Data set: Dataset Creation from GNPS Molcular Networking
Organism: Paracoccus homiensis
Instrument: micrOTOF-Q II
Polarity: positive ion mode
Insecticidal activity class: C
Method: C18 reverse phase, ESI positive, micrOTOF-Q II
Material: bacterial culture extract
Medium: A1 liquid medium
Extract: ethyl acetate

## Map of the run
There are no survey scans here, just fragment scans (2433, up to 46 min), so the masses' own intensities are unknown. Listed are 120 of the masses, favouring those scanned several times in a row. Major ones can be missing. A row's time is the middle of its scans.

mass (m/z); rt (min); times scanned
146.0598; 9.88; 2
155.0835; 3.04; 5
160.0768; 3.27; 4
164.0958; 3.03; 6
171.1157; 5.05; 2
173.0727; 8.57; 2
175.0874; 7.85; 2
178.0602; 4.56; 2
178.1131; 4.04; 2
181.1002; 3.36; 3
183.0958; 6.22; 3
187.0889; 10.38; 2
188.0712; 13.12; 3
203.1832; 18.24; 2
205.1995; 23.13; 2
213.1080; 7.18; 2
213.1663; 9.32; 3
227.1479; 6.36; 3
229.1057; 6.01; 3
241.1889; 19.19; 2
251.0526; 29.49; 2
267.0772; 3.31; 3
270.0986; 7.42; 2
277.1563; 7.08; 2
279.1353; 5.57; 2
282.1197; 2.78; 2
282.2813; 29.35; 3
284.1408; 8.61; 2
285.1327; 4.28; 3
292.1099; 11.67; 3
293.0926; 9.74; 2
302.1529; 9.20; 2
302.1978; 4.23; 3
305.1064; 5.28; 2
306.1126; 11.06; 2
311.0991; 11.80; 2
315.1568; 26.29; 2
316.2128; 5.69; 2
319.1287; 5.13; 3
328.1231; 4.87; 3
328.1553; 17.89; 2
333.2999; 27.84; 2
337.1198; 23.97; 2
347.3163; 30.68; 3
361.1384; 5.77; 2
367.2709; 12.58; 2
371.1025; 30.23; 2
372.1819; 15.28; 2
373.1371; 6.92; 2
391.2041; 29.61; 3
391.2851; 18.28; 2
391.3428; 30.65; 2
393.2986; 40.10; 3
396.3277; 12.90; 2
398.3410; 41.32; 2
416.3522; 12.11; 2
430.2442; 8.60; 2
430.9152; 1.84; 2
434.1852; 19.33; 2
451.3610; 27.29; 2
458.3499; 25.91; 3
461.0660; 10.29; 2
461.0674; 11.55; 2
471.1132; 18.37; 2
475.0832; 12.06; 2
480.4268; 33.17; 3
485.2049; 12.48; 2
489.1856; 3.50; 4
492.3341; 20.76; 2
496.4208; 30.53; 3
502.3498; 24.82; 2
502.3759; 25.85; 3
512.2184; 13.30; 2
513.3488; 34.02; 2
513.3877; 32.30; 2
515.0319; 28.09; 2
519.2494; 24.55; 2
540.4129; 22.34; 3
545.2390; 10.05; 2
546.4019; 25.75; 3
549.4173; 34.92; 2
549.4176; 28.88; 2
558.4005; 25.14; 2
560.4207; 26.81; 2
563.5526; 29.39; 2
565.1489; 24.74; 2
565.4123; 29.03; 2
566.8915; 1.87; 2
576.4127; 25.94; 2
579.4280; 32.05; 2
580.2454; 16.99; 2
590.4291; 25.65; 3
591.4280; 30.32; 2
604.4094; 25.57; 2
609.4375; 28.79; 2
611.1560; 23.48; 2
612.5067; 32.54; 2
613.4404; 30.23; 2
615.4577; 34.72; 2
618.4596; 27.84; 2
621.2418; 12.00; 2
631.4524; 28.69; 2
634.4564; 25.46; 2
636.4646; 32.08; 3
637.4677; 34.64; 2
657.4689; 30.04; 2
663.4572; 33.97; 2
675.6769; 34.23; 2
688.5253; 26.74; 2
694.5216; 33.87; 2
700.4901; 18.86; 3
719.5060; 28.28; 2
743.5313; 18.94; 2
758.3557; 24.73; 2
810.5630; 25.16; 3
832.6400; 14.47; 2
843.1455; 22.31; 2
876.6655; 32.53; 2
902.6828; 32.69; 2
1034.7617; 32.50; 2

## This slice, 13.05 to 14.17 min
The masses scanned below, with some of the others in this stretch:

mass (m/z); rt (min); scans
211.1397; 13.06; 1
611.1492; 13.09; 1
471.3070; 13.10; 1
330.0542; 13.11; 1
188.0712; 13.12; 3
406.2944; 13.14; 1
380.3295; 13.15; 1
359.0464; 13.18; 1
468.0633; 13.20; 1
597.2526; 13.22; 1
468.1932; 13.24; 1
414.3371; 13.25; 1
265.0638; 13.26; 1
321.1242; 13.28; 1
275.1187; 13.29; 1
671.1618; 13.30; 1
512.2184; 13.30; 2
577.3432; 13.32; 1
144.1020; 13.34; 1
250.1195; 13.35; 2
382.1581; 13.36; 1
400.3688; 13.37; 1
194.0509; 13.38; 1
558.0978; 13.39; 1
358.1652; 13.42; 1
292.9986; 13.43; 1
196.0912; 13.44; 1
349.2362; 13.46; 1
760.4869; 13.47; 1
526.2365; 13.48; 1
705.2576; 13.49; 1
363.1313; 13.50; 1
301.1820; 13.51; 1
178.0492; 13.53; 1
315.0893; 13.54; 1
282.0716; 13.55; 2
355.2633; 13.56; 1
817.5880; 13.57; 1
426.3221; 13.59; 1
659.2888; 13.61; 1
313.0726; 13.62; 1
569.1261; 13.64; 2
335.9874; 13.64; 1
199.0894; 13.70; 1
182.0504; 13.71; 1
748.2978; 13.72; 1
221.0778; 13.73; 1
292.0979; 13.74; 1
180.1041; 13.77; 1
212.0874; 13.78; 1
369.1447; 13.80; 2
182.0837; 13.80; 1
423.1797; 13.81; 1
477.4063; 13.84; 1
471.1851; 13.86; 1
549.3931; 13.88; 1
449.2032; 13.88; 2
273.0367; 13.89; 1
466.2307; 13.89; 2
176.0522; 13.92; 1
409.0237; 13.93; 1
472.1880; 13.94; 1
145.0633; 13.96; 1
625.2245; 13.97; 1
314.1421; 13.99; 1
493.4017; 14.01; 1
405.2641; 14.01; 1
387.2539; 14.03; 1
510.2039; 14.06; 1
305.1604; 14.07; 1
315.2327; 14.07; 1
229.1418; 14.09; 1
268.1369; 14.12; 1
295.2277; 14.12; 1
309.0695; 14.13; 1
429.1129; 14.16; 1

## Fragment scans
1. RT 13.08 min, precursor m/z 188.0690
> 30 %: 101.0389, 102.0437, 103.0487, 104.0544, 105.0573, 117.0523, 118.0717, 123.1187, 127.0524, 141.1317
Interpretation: Small ions: 101.0389 C8H5+. No formula scored well. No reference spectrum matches.

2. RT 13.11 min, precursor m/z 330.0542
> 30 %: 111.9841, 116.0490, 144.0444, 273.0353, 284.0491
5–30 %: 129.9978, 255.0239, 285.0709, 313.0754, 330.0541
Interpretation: [M+H]+ of C15H11N3O4S, probably Indolokine A3, O=C(O)CNC(=O)c1csc(C(=O)c2c[nH]c3ccccc23)n1.
Possible structures for C15H11N3O4S [M+H]+ (probability):
  Indolokine A3, O=C(O)CNC(=O)c1csc(C(=O)c2c[nH]c3ccccc23)n1 (0.71)
  not listed (0.29)
Assigned peaks:
  111.9841: C4H2NOS+
  116.0490: C8H6N+
  144.0444: C9H6NO+ (loss of C6H6N2O3S)
  284.0491: C14H10N3O2S+ (loss of CH2O2)
  330.0541: precursor

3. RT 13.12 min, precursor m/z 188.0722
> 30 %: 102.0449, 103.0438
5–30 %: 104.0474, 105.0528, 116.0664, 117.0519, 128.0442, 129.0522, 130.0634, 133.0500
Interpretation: Ion formula probably C11H10NO2+. This scan alone may not settle the call. Much of the strong signal is not assigned to this ion.

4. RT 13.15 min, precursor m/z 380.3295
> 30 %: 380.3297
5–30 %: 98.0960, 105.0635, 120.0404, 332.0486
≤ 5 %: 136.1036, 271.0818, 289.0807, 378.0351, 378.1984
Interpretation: Small ions: 98.0960 C6H12N+. No formula scored well. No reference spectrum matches.

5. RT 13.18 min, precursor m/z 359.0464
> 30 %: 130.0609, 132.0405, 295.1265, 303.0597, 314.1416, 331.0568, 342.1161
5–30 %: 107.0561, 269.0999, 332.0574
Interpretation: No formula scored well. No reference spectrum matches.

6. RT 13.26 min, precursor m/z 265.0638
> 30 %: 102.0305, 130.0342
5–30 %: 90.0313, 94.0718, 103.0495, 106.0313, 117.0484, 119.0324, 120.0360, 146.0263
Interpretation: Small ions: 103.0495 C3H7N2O2+. No formula scored well. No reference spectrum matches.

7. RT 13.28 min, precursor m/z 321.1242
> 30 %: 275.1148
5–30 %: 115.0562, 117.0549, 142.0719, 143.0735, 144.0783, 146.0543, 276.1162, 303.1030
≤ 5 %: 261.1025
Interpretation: C19H17N2O3+; most likely C19H16N2O3 as [M+H]+. No structure assigned.
Assigned peaks:
  117.0549: C5H9O3+
  261.1025: C17H13N2O+ (loss of C2H4O2)
  275.1148: C18H15N2O+ (loss of CH2O2)

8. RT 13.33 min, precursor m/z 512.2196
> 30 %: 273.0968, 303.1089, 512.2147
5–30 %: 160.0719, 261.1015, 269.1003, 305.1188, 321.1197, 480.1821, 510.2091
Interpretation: No formula scored well. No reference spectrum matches.

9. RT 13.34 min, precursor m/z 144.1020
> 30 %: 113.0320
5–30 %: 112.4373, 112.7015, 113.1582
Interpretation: Ion formula probably C7H14NO2+. This scan alone may not settle the call. Much of the strong signal is not assigned to this ion.

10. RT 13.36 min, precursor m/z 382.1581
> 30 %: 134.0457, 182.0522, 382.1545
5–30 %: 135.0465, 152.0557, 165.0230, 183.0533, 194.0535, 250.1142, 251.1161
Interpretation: The ion is C16H24N5O4S+. Class: Purine nucleosides.
Assigned peaks:
  134.0457: C5H4N5+
  152.0557: C5H6N5O+
  165.0230: C6H5N4S+
  382.1545: precursor

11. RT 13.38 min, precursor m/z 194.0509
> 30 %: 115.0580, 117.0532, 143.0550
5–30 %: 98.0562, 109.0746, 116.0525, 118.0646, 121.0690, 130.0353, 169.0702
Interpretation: Small ions: 118.0646 C8H8N+, 117.0532 C5H9O3+. No formula scored well. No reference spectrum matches.

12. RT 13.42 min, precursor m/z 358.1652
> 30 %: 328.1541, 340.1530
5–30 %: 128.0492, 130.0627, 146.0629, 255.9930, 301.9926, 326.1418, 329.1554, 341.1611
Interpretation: Precursor loses H2O to 340.1530. Small ions: 128.0492 C9H6N+. No formula scored well. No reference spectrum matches.

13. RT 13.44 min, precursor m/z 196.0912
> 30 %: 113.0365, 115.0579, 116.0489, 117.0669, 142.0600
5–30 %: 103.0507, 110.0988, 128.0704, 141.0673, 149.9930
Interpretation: Small ions: 128.0704 C6H10NO2+. No formula scored well. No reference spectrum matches.

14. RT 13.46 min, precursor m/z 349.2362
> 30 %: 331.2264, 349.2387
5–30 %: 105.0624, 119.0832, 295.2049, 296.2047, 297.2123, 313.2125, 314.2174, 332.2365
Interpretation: Precursor loses 2 H2O to 313.2125. No formula scored well. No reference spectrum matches.

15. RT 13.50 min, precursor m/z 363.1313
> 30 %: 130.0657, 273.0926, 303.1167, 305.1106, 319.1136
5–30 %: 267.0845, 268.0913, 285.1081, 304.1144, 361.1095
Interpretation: No formula scored well. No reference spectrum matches.

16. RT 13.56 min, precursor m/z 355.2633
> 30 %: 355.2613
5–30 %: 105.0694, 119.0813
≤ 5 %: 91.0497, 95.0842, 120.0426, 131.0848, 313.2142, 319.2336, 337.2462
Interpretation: Ion formula probably C24H35O2+.

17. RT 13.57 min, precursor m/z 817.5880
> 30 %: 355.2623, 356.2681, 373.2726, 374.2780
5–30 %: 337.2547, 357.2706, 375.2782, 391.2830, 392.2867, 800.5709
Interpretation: The ion is C48H81O10+. Class: Steroids and steroid derivatives.
Assigned peaks:
  337.2547: C17H37O6+
  355.2623: C24H35O2+
  356.2681: C24H36O2+•
  373.2726: C24H37O3+
  374.2780: C24H38O3+•
  391.2830: C24H39O4+

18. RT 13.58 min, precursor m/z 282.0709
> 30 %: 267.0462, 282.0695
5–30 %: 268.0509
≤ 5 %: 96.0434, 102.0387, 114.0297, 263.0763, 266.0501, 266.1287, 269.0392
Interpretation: Ranked ion formulas (unconfirmed): C15H12N3OS+, score 0.35. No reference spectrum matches.

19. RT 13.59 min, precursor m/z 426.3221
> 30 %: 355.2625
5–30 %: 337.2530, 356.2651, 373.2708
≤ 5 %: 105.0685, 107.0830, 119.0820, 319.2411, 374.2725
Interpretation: Ion formula probably C24H44NO5+. This spectrum alone may not be enough to confirm it.
Possible structures for C24H40O5 [M+NH4]+ (probability):
  cholic acid, CC(CCC(=O)O)C1CCC2C3C(O)CC4CC(O)CCC4(C)C3CC(O)C12C (0.07)
  avicholic acid, CC(CCC(=O)O)C1C(O)CC2C3C(O)CC4CC(O)CCC4(C)C3CCC21C (0.04)
  3alpha,11beta,12beta-Trihydroxy-5beta-cholan-24-oic Acid, CC(CCC(=O)O)C1CCC2C3CCC4CC(O)CCC4(C)C3C(O)C(O)C12C (0.04)
  6a,12a-Dihydroxylithocholic acid, CC(CCC(=O)O)C1CCC2C3CC(O)C4CC(O)CCC4(C)C3CC(O)C12C (0.03)
  3alpha,12alpha,15alpha-Trihydroxy-5beta-cholan-24-oic Acid, CC(CCC(=O)O)C1CC(O)C2C3CCC4CC(O)CCC4(C)C3CC(O)C12C (0.03)
  not listed (0.79)
Assigned peaks:
  105.0685: C8H9+
  337.2530: C24H33O+
  355.2625: C24H35O2+
  373.2708: C24H37O3+ (loss of 2 H2O + NH3)

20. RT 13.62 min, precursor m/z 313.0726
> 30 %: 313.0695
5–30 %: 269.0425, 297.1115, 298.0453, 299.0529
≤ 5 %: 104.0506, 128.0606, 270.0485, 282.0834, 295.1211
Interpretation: C17H13O6+; most likely C17H12O6 as [M+H]+. No structure assigned.
Assigned peaks:
  128.0606: C10H8+•
  269.0425: C15H9O5+ (loss of C2H4O)
  298.0453: C16H10O6+•
  299.0529: C16H11O6+ (loss of CH2)
  313.0695: precursor

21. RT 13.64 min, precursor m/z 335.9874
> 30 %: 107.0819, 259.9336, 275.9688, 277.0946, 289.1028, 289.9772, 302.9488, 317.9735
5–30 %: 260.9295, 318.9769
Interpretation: Precursor loses H2O to 317.9735. No formula scored well. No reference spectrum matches.

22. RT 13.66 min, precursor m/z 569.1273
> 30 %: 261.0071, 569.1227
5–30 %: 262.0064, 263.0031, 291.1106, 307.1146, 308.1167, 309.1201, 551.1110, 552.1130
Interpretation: Precursor loses H2O to 551.1110. Ranked ion formulas (unconfirmed): C23H25N2O15+, score 0.24. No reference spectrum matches.

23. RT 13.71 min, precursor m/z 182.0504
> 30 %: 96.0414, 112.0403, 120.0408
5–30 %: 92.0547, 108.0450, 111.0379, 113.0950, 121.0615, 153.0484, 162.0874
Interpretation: Ion formula probably C6H8N5S+. This scan alone may not settle the call. Much of the strong signal is not assigned to this ion.

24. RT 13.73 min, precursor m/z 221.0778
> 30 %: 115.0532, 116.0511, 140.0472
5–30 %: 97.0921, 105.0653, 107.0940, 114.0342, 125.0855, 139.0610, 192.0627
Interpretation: No formula scored well. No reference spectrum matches.

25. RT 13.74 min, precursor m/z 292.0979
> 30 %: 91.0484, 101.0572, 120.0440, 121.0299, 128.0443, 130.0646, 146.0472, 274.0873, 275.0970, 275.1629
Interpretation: Small ions: 130.0646 C9H8N+. No formula scored well. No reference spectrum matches.

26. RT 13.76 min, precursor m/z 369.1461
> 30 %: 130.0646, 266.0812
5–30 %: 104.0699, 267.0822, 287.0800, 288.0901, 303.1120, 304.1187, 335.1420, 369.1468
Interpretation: Small ions: 130.0646 C9H8N+, 104.0699 C4H10NO2+. No formula scored well. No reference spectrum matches.

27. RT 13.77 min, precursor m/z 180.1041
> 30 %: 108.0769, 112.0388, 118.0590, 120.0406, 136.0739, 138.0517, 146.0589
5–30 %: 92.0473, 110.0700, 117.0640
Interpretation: No formula scored well. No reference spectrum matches.

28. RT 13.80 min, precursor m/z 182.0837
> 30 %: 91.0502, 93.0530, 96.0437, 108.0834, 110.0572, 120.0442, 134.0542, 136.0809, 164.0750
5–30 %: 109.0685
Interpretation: Precursor loses C2H2O3 to 108.0834. No formula scored well. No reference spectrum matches.

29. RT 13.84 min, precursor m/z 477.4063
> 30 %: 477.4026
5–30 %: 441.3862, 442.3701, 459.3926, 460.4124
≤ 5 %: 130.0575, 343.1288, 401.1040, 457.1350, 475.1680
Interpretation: Ion formula probably C29H53N2O3+.

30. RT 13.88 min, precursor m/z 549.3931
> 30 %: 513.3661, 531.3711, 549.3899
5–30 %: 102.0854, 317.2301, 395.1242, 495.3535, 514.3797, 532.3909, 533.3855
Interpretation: Precursor loses 2 H2O to 513.3661. No formula scored well. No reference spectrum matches.

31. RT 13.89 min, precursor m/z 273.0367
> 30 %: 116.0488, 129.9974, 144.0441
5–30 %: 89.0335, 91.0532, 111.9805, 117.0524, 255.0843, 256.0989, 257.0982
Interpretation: Small ions: 91.0532 C7H7+. No formula scored well. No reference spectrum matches.

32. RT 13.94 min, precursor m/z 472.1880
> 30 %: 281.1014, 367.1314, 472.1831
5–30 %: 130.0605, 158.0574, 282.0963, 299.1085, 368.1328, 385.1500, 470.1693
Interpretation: No formula scored well. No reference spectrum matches.

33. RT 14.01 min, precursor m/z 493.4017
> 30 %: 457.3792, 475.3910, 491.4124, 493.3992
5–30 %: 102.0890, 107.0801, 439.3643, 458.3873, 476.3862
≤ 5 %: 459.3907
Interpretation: Ion formula probably C29H53N2O4+.

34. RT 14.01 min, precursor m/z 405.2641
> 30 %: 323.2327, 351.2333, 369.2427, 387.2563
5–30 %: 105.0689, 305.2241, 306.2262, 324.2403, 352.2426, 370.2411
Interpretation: Ion formula probably C24H37O5+. This scan alone may not settle the call.

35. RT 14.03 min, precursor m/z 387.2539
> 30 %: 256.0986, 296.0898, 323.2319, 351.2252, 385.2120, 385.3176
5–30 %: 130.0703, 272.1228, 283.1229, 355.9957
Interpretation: Ion formula probably C24H35O4+. Much of the strong signal is not assigned to this ion.

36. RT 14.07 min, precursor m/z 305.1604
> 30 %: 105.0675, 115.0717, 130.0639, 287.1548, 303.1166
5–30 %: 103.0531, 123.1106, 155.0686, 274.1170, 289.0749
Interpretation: Precursor loses CH5N to 274.1170. Small ions: 130.0639 C9H8N+, 103.0531 C8H7+. No formula scored well. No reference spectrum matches.

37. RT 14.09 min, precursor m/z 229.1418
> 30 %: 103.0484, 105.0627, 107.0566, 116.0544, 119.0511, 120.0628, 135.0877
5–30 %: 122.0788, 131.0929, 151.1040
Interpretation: No formula scored well. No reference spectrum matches.

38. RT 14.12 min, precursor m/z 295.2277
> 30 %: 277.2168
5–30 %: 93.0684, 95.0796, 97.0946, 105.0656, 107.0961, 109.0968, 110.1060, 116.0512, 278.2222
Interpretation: The ion is C18H31O3+.
Assigned peaks:
  93.0684: C7H9+
  277.2168: C18H29O2+ (loss of H2O)

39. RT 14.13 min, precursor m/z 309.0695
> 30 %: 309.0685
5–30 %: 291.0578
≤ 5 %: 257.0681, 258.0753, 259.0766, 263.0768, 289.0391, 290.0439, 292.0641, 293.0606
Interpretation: Precursor loses H2O to 291.0578. Ranked ion formulas (unconfirmed): C14H11F2N2O4+, score 0.72. The first would be C14H10F2N2O4 as [M+H]+. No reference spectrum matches.

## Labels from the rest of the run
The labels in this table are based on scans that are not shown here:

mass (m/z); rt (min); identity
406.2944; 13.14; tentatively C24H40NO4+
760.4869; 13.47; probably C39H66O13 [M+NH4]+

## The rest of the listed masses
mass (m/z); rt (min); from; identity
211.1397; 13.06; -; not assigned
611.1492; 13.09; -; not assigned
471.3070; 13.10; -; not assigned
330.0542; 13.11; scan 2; likely Indolokine A3, C15H11N3O4S [M+H]+
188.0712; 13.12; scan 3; tentatively C11H10NO2+ (the spectrum may be mixed)
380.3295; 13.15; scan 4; not assigned
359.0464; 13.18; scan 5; not assigned
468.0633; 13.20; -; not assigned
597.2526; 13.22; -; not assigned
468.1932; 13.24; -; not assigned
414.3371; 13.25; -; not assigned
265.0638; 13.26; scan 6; not assigned
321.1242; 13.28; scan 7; probably C19H16N2O3 [M+H]+
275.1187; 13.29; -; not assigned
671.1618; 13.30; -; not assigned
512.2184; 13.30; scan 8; not assigned
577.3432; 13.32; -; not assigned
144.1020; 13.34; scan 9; tentatively C7H14NO2+ (the spectrum may be mixed)
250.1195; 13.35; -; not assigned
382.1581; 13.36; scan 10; C16H24N5O4S+
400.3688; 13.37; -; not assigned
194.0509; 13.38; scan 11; not assigned
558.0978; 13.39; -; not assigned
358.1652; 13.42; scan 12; not assigned
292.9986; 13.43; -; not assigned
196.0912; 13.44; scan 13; not assigned
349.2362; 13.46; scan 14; not assigned
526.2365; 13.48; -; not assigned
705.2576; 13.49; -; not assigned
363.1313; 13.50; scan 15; not assigned
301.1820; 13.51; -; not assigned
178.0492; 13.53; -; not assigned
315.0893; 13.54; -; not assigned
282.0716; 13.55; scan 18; not assigned
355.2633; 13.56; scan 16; tentatively C24H35O2+
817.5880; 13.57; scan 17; C48H81O10+
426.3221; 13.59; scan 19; tentatively C24H44NO5+
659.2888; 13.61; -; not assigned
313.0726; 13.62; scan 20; probably C17H12O6 [M+H]+
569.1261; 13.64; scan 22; not assigned
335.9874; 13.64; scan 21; not assigned
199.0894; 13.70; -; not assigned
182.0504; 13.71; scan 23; tentatively C6H8N5S+ (the spectrum may be mixed)
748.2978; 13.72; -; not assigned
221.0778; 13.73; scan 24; not assigned
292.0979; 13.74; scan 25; not assigned
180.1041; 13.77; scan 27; not assigned
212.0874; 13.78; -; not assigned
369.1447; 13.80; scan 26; not assigned
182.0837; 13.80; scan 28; not assigned
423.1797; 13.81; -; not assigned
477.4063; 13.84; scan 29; tentatively C29H53N2O3+
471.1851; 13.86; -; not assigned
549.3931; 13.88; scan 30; not assigned
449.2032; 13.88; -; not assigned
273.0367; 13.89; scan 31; not assigned
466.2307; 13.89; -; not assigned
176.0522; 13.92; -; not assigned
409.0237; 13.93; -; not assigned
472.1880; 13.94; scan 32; not assigned
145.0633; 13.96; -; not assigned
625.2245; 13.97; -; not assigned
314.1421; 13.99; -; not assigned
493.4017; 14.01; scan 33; tentatively C29H53N2O4+
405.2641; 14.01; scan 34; tentatively C24H37O5+
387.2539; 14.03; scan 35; tentatively C24H35O4+ (the spectrum may be mixed)
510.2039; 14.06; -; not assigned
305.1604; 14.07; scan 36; not assigned
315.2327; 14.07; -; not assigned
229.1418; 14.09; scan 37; not assigned
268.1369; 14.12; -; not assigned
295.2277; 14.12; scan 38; C18H31O3+
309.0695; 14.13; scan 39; not assigned
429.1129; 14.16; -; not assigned